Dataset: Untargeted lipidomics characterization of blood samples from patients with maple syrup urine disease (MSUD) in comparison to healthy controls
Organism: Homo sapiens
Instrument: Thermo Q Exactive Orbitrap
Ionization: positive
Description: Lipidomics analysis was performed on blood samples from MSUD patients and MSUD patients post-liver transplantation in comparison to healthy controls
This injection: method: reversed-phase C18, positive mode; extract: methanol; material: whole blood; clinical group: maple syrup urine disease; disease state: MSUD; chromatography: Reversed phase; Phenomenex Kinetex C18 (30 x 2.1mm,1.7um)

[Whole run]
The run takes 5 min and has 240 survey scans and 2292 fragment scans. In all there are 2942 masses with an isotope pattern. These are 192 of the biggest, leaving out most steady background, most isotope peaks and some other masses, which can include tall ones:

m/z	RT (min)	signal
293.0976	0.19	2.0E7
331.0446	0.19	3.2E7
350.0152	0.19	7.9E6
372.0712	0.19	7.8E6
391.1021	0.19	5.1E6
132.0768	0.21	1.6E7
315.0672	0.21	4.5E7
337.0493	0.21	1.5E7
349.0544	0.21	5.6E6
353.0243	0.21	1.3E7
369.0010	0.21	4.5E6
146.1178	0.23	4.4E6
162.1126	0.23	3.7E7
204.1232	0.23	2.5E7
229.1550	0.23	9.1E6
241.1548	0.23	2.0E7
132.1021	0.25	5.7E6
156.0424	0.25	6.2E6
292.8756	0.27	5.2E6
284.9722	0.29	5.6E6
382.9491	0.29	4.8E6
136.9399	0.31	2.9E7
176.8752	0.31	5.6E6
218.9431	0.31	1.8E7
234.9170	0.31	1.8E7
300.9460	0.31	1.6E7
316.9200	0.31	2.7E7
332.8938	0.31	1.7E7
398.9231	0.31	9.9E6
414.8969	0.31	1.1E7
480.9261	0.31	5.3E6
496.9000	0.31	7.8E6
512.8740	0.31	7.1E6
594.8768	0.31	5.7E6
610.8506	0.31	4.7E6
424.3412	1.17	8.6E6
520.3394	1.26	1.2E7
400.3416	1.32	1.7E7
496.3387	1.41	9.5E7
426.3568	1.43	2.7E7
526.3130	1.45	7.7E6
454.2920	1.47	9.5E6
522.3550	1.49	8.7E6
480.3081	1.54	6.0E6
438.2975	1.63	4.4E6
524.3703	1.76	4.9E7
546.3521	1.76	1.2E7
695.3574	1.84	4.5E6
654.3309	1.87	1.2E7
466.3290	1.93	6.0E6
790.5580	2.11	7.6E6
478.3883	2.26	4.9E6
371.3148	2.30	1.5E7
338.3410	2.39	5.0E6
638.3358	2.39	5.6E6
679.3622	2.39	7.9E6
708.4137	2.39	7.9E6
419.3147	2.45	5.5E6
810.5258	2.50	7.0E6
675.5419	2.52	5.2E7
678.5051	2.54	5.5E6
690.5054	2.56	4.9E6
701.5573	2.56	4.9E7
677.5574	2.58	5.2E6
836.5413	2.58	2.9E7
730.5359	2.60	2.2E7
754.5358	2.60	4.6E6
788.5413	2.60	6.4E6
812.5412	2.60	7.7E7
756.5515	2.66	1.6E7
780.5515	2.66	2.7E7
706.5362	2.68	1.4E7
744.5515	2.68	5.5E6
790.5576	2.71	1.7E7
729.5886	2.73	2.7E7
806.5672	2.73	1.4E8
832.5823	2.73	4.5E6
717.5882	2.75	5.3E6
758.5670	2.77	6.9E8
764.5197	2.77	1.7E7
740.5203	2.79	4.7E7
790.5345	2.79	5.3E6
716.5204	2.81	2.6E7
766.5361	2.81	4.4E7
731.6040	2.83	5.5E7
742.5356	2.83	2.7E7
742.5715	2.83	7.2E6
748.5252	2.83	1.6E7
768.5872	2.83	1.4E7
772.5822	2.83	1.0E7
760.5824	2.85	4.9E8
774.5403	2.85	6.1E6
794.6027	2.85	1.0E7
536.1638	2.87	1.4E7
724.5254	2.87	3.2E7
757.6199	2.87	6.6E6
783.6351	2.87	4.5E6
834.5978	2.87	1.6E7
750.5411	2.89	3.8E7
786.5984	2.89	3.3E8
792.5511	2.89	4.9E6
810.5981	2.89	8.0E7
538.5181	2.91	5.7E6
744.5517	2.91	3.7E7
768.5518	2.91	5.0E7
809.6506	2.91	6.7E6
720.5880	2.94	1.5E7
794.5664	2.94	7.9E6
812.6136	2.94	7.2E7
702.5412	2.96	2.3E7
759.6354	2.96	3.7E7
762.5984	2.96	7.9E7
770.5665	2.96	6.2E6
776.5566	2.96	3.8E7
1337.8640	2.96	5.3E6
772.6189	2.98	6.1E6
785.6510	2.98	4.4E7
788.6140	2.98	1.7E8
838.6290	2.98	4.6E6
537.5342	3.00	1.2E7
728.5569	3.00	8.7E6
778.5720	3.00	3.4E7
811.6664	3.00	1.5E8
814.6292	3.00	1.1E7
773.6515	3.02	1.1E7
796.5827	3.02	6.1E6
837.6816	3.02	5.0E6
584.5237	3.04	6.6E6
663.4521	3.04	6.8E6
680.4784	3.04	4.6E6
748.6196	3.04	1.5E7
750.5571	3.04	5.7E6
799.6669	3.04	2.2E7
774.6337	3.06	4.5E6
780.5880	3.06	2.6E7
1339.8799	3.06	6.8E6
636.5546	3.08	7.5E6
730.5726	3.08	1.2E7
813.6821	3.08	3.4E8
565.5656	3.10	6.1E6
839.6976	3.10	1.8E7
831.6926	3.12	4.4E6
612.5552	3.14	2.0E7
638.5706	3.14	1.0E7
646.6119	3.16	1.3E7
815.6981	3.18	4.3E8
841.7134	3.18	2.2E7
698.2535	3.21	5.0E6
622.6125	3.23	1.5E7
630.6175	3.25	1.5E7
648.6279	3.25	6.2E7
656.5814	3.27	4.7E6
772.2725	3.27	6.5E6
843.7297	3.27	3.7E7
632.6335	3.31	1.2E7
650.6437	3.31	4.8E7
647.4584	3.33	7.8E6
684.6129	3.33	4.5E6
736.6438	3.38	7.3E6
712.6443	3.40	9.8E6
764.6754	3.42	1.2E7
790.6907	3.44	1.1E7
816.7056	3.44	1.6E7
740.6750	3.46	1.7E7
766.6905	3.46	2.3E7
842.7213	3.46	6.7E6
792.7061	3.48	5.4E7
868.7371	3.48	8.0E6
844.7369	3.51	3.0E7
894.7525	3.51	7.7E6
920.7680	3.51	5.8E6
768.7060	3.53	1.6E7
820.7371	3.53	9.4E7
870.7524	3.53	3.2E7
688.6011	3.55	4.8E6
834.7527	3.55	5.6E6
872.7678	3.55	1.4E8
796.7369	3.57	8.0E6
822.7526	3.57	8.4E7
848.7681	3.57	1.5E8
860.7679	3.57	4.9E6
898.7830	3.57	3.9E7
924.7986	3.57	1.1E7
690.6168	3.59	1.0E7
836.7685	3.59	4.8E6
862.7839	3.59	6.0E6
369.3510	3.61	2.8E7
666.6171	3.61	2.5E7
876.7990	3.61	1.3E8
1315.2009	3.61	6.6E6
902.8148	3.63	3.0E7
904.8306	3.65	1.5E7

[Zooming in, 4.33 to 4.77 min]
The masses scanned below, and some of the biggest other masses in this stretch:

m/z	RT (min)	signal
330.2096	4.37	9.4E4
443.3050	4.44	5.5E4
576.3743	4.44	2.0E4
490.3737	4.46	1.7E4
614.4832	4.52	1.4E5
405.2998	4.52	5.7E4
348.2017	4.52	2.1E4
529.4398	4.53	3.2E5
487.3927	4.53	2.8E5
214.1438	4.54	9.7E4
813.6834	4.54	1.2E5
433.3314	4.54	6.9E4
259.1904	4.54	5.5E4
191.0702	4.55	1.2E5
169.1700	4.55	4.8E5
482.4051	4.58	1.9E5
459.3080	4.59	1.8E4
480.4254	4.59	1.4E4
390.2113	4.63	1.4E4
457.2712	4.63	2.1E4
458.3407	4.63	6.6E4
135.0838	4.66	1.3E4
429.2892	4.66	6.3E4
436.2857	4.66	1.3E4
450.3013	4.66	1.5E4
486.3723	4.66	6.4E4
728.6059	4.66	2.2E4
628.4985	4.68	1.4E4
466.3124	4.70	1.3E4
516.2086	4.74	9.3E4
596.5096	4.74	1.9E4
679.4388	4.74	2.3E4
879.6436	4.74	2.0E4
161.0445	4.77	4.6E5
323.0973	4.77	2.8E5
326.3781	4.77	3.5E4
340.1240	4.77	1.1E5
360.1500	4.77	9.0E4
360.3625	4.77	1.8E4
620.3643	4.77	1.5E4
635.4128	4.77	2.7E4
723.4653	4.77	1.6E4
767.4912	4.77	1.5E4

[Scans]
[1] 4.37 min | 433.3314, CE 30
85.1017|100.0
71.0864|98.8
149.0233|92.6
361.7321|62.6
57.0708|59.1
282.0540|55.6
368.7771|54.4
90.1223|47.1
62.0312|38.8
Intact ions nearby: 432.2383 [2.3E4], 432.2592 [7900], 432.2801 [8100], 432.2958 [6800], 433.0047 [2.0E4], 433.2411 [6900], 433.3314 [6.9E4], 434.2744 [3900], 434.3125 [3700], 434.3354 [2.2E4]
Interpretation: Ion C27H45O4+, likely [M+H]+ of C27H44O4; structure open.
Fragment ions:
  149.0233 C8H5O3+
  85.1017 C6H13+
  71.0864 C5H11+
  57.0708 C4H9+
Ranked candidates for C27H44O4 [M+H]+:
  CC(C)CCCCCCCOC(=O)c1ccccc1C(=O)OCCCCCCC(C)C, p=14%
  2-O-decyl 1-O-nonyl benzene-1,2-dicarboxylate, CCCCCCCCCCOC(=O)c1ccccc1C(=O)OCCCCCCCCC, p=9%
  something else, p=77%

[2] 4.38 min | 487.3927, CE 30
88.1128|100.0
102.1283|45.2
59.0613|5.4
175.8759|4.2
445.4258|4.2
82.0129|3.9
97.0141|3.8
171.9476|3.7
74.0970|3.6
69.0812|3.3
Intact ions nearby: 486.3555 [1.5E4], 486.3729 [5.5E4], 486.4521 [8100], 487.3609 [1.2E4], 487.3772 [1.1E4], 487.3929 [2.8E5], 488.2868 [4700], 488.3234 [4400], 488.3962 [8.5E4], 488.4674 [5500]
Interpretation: Formula candidates: C27H55N2O3S+ 0.12.

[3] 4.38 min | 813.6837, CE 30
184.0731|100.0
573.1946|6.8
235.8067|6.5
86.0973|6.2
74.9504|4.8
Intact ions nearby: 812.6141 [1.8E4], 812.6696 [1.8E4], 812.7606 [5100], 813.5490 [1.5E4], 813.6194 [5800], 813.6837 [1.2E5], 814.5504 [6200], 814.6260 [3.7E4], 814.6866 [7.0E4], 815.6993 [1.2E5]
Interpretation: Level 3: SM 42:2;O2 | C47H93N2O6P | [M+H]+.
Fragment ions:
  86.0973 C5H12N+

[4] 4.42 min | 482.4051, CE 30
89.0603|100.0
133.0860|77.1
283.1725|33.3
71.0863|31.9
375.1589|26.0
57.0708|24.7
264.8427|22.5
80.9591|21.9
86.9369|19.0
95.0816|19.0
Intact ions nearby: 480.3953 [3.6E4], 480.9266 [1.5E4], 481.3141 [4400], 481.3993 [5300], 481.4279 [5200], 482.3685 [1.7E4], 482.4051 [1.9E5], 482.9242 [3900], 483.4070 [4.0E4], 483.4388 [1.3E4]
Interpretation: Ion C25H56NO7+, likely [M+NH4]+ of C25H52O7; structure open.
Fragment ions:
  71.0863 C5H11+
  57.0708 C4H9+

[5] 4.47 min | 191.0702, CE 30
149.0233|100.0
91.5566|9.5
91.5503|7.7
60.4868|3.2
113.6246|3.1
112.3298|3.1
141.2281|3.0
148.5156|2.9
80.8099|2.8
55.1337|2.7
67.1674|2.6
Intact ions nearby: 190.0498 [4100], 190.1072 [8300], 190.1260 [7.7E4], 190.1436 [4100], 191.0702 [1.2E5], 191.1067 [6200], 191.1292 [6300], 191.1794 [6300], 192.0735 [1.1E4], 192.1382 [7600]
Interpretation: Ion formula C11H11O3+; adduct and structure open. A better scan would help confirm this.
Fragment ions:
  149.0233 C8H5O3+
Ranked candidates for C11H12O4 [M+H-H2O]+:
  2-propoxycarbonylbenzoic acid, CCCOC(=O)c1ccccc1C(=O)O, p=36%
  something else, p=64%

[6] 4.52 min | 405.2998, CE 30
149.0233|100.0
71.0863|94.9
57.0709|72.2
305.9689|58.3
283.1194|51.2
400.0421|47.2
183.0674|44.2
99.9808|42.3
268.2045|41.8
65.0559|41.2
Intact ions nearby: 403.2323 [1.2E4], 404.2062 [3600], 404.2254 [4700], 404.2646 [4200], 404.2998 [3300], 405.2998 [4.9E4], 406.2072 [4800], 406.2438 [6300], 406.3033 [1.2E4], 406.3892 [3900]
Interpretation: Ion C25H41O4+, likely [M+H]+ of C25H40O4; structure open. Likely class: Benzene and substituted derivatives.
Fragment ions:
  149.0233 C8H5O3+
  71.0863 C5H11+
  57.0709 C4H9+
Ranked candidates for C25H40O4 [M+H]+:
  CC(C)CCCCCCOC(=O)c1ccccc1C(=O)OCCCCCC(C)C, p=22%
  CCCCC(CC)COC(=O)c1ccccc1C(=O)OCCCCCCC(C)C, p=8%
  2-(15-methylhexadecoxycarbonyl)benzoic acid, CC(C)CCCCCCCCCCCCCCOC(=O)c1ccccc1C(=O)O, p=4%
  2-O-(7-methyloctyl) 1-O-octyl benzene-1,2-dicarboxylate, CCCCCCCCOC(=O)c1ccccc1C(=O)OCCCCCCC(C)C, p=4%
  CC(C)CCCCCCCCCCCOC(=O)c1ccccc1C(=O)OC(C)C, p=4%
  something else, p=58%

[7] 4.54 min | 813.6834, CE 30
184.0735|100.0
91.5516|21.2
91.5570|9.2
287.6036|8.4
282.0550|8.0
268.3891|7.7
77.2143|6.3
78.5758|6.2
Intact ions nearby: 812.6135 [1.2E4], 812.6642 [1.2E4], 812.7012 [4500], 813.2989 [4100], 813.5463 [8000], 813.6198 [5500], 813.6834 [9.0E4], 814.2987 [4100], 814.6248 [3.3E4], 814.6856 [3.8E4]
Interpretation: Probably SM 42:2;O2, C47H93N2O6P, as [M+H]+. A better scan would help confirm this.
Fragment ions:
  184.0735 C5H15NO4P+

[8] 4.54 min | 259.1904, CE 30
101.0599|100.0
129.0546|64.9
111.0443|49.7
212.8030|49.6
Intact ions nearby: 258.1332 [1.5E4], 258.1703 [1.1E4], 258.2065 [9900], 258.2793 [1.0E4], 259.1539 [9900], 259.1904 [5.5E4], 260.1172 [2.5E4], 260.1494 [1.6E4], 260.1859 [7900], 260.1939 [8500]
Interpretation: Likely dibutyladipate, CCCCOC(=O)CCCCC(=O)OCCCC or a close isomer (C14H26O4, [M+H]+).
Fragment ions:
  129.0546 C6H9O3+
  111.0443 C6H7O2+
  101.0599 C5H9O2+
Ranked candidates for C14H26O4 [M+H]+:
  dibutyladipate, CCCCOC(=O)CCCCC(=O)OCCCC, p=47%
  Diisobutyl adipate, CC(C)COC(=O)CCCCC(=O)OCC(C)C, p=33%
  1-O-butyl 6-O-(2-methylpropyl) hexanedioate, CCCCOC(=O)CCCCC(=O)OCC(C)C, p=5%
  6-octoxy-6-oxohexanoic acid, CCCCCCCCOC(=O)CCCCC(=O)O, p=4%
  something else, p=11%

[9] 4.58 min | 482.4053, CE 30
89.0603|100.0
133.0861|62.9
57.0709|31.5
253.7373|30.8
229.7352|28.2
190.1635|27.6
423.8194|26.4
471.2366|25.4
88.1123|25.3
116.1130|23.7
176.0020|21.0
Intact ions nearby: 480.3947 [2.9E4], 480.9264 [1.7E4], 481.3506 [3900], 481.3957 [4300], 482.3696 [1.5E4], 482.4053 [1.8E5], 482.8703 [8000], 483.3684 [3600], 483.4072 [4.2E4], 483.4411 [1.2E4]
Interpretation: Ion formula C25H56NO7+; adduct and structure open. Likely class: Organooxygen compounds. A better scan would help confirm this.
Fragment ions:
  57.0709 C4H9+

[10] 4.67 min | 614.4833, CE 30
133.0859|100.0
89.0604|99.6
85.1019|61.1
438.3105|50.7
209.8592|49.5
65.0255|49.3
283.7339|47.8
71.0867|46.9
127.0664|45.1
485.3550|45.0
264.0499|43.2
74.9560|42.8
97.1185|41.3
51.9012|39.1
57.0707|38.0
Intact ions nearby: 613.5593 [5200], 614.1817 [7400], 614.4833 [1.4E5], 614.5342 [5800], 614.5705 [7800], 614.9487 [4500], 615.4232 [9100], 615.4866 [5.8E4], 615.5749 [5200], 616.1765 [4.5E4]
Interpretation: Ion formula probably C31H68NO10+.

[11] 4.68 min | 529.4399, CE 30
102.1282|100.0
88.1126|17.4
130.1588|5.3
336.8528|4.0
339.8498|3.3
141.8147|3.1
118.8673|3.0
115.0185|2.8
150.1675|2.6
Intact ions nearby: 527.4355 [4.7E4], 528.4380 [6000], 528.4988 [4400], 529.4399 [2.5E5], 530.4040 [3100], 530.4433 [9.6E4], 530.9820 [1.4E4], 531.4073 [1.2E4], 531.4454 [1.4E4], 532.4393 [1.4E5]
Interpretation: Unknown.

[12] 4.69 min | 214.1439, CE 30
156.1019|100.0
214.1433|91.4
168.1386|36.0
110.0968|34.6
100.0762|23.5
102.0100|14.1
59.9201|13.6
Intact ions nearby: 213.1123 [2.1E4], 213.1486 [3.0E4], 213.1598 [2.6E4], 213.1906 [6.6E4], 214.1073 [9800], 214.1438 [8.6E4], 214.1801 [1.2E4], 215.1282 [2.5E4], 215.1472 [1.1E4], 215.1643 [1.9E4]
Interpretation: Ion C11H20NO3+, likely [M+H]+ of C11H19NO3; structure open.
Fragment ions:
  214.1433 C11H20NO3+ (precursor)
  168.1386 C10H18NO+
  156.1019 C8H14NO2+
  110.0968 C7H12N+
  100.0762 C5H10NO+
Ranked candidates for C11H19NO3 [M+H]+:
  CC(=O)CC(C)NC1(C(=O)O)CCCC1 (in silico), p=17%
  4-ethyl-6,6-dimethyl-3-(2-oxopropyl)morpholin-2-one, CCN1CC(C)(C)OC(=O)C1CC(C)=O, p=3%
  4-methyl-2-(4-oxopentan-2-ylideneamino)pentanoic acid, CC(=O)CC(C)=NC(CC(C)C)C(=O)O, p=3%
  something else, p=77%

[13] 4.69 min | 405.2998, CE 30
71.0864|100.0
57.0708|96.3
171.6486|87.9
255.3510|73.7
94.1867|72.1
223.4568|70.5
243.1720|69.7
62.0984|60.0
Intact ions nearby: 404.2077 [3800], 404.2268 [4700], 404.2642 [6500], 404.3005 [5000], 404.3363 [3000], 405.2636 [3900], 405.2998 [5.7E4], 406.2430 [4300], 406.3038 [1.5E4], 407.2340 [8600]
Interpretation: Ion formula C25H41O4+; adduct and structure open. A better scan would help confirm this. Some main peaks are unassigned, so the spectrum may be mixed.

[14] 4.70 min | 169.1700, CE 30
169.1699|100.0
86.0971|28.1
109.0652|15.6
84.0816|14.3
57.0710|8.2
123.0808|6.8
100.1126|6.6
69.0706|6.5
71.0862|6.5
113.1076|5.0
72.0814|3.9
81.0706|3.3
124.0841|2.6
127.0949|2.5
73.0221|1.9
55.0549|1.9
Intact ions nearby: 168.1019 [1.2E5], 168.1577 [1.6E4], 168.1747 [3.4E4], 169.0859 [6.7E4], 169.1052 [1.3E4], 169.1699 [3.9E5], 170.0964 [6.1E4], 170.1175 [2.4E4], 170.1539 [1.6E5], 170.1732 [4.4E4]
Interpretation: Ion C10H21N2+, likely [M+H]+ of C10H20N2; structure open.
Fragment ions:
  169.1699 C10H21N2+ (precursor)
  113.1076 C6H13N2+
  100.1126 C6H14N+
  86.0971 C5H12N+
  84.0816 C5H10N+
  81.0706 C6H9+
  72.0814 C4H10N+
  71.0862 C5H11+
  69.0706 C5H9+
  57.0710 C4H9+
  55.0549 C4H7+

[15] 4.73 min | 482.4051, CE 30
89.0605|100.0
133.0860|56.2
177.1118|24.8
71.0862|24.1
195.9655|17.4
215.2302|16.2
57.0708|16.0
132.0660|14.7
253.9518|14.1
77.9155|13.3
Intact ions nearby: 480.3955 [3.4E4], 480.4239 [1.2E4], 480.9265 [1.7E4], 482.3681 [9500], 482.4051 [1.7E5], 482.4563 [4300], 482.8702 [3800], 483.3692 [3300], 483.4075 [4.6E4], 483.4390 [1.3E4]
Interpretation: Ion C25H56NO7+, likely [M+NH4]+ of C25H52O7; structure open.
Fragment ions:
  71.0862 C5H11+
  57.0708 C4H9+

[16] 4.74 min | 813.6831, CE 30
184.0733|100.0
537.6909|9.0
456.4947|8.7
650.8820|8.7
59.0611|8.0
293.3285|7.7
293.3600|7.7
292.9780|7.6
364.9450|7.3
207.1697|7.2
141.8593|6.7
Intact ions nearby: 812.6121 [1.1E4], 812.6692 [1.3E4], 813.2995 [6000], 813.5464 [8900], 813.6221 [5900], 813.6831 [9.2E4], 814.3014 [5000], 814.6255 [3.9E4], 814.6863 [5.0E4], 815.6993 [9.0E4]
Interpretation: SM 42:2;O2, C47H93N2O6P, [M+H]+; sphingomyelin by its class-specific fragments. Only the total of carbons and double bonds is known.
Fragment ions:
  184.0733 C5H15NO4P+
  59.0611 C2H7N2+

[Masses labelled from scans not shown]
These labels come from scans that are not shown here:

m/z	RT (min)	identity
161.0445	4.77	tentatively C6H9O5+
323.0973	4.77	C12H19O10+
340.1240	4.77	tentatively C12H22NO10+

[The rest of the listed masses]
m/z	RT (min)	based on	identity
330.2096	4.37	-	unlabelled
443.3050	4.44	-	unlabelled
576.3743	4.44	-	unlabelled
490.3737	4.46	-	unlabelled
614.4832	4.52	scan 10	tentatively C31H68NO10+
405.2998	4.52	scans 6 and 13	probably C25H40O4 [M+H]+
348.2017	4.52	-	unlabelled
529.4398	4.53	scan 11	unlabelled
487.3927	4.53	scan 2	unlabelled
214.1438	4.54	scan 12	probably C11H19NO3 [M+H]+
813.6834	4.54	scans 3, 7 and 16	SM 42:2;O2, C47H93N2O6P [M+H]+
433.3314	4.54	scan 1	probably C27H44O4 [M+H]+
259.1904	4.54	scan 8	likely dibutyladipate or an isomer, C14H26O4 [M+H]+, usually a lab contaminant
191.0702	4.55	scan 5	probably C11H11O3+
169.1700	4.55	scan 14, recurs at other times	probably C10H20N2 [M+H]+ (perhaps background, or a peak's tail)
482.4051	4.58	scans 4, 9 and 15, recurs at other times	probably C25H52O7 [M+NH4]+ (perhaps background, or a peak's tail)
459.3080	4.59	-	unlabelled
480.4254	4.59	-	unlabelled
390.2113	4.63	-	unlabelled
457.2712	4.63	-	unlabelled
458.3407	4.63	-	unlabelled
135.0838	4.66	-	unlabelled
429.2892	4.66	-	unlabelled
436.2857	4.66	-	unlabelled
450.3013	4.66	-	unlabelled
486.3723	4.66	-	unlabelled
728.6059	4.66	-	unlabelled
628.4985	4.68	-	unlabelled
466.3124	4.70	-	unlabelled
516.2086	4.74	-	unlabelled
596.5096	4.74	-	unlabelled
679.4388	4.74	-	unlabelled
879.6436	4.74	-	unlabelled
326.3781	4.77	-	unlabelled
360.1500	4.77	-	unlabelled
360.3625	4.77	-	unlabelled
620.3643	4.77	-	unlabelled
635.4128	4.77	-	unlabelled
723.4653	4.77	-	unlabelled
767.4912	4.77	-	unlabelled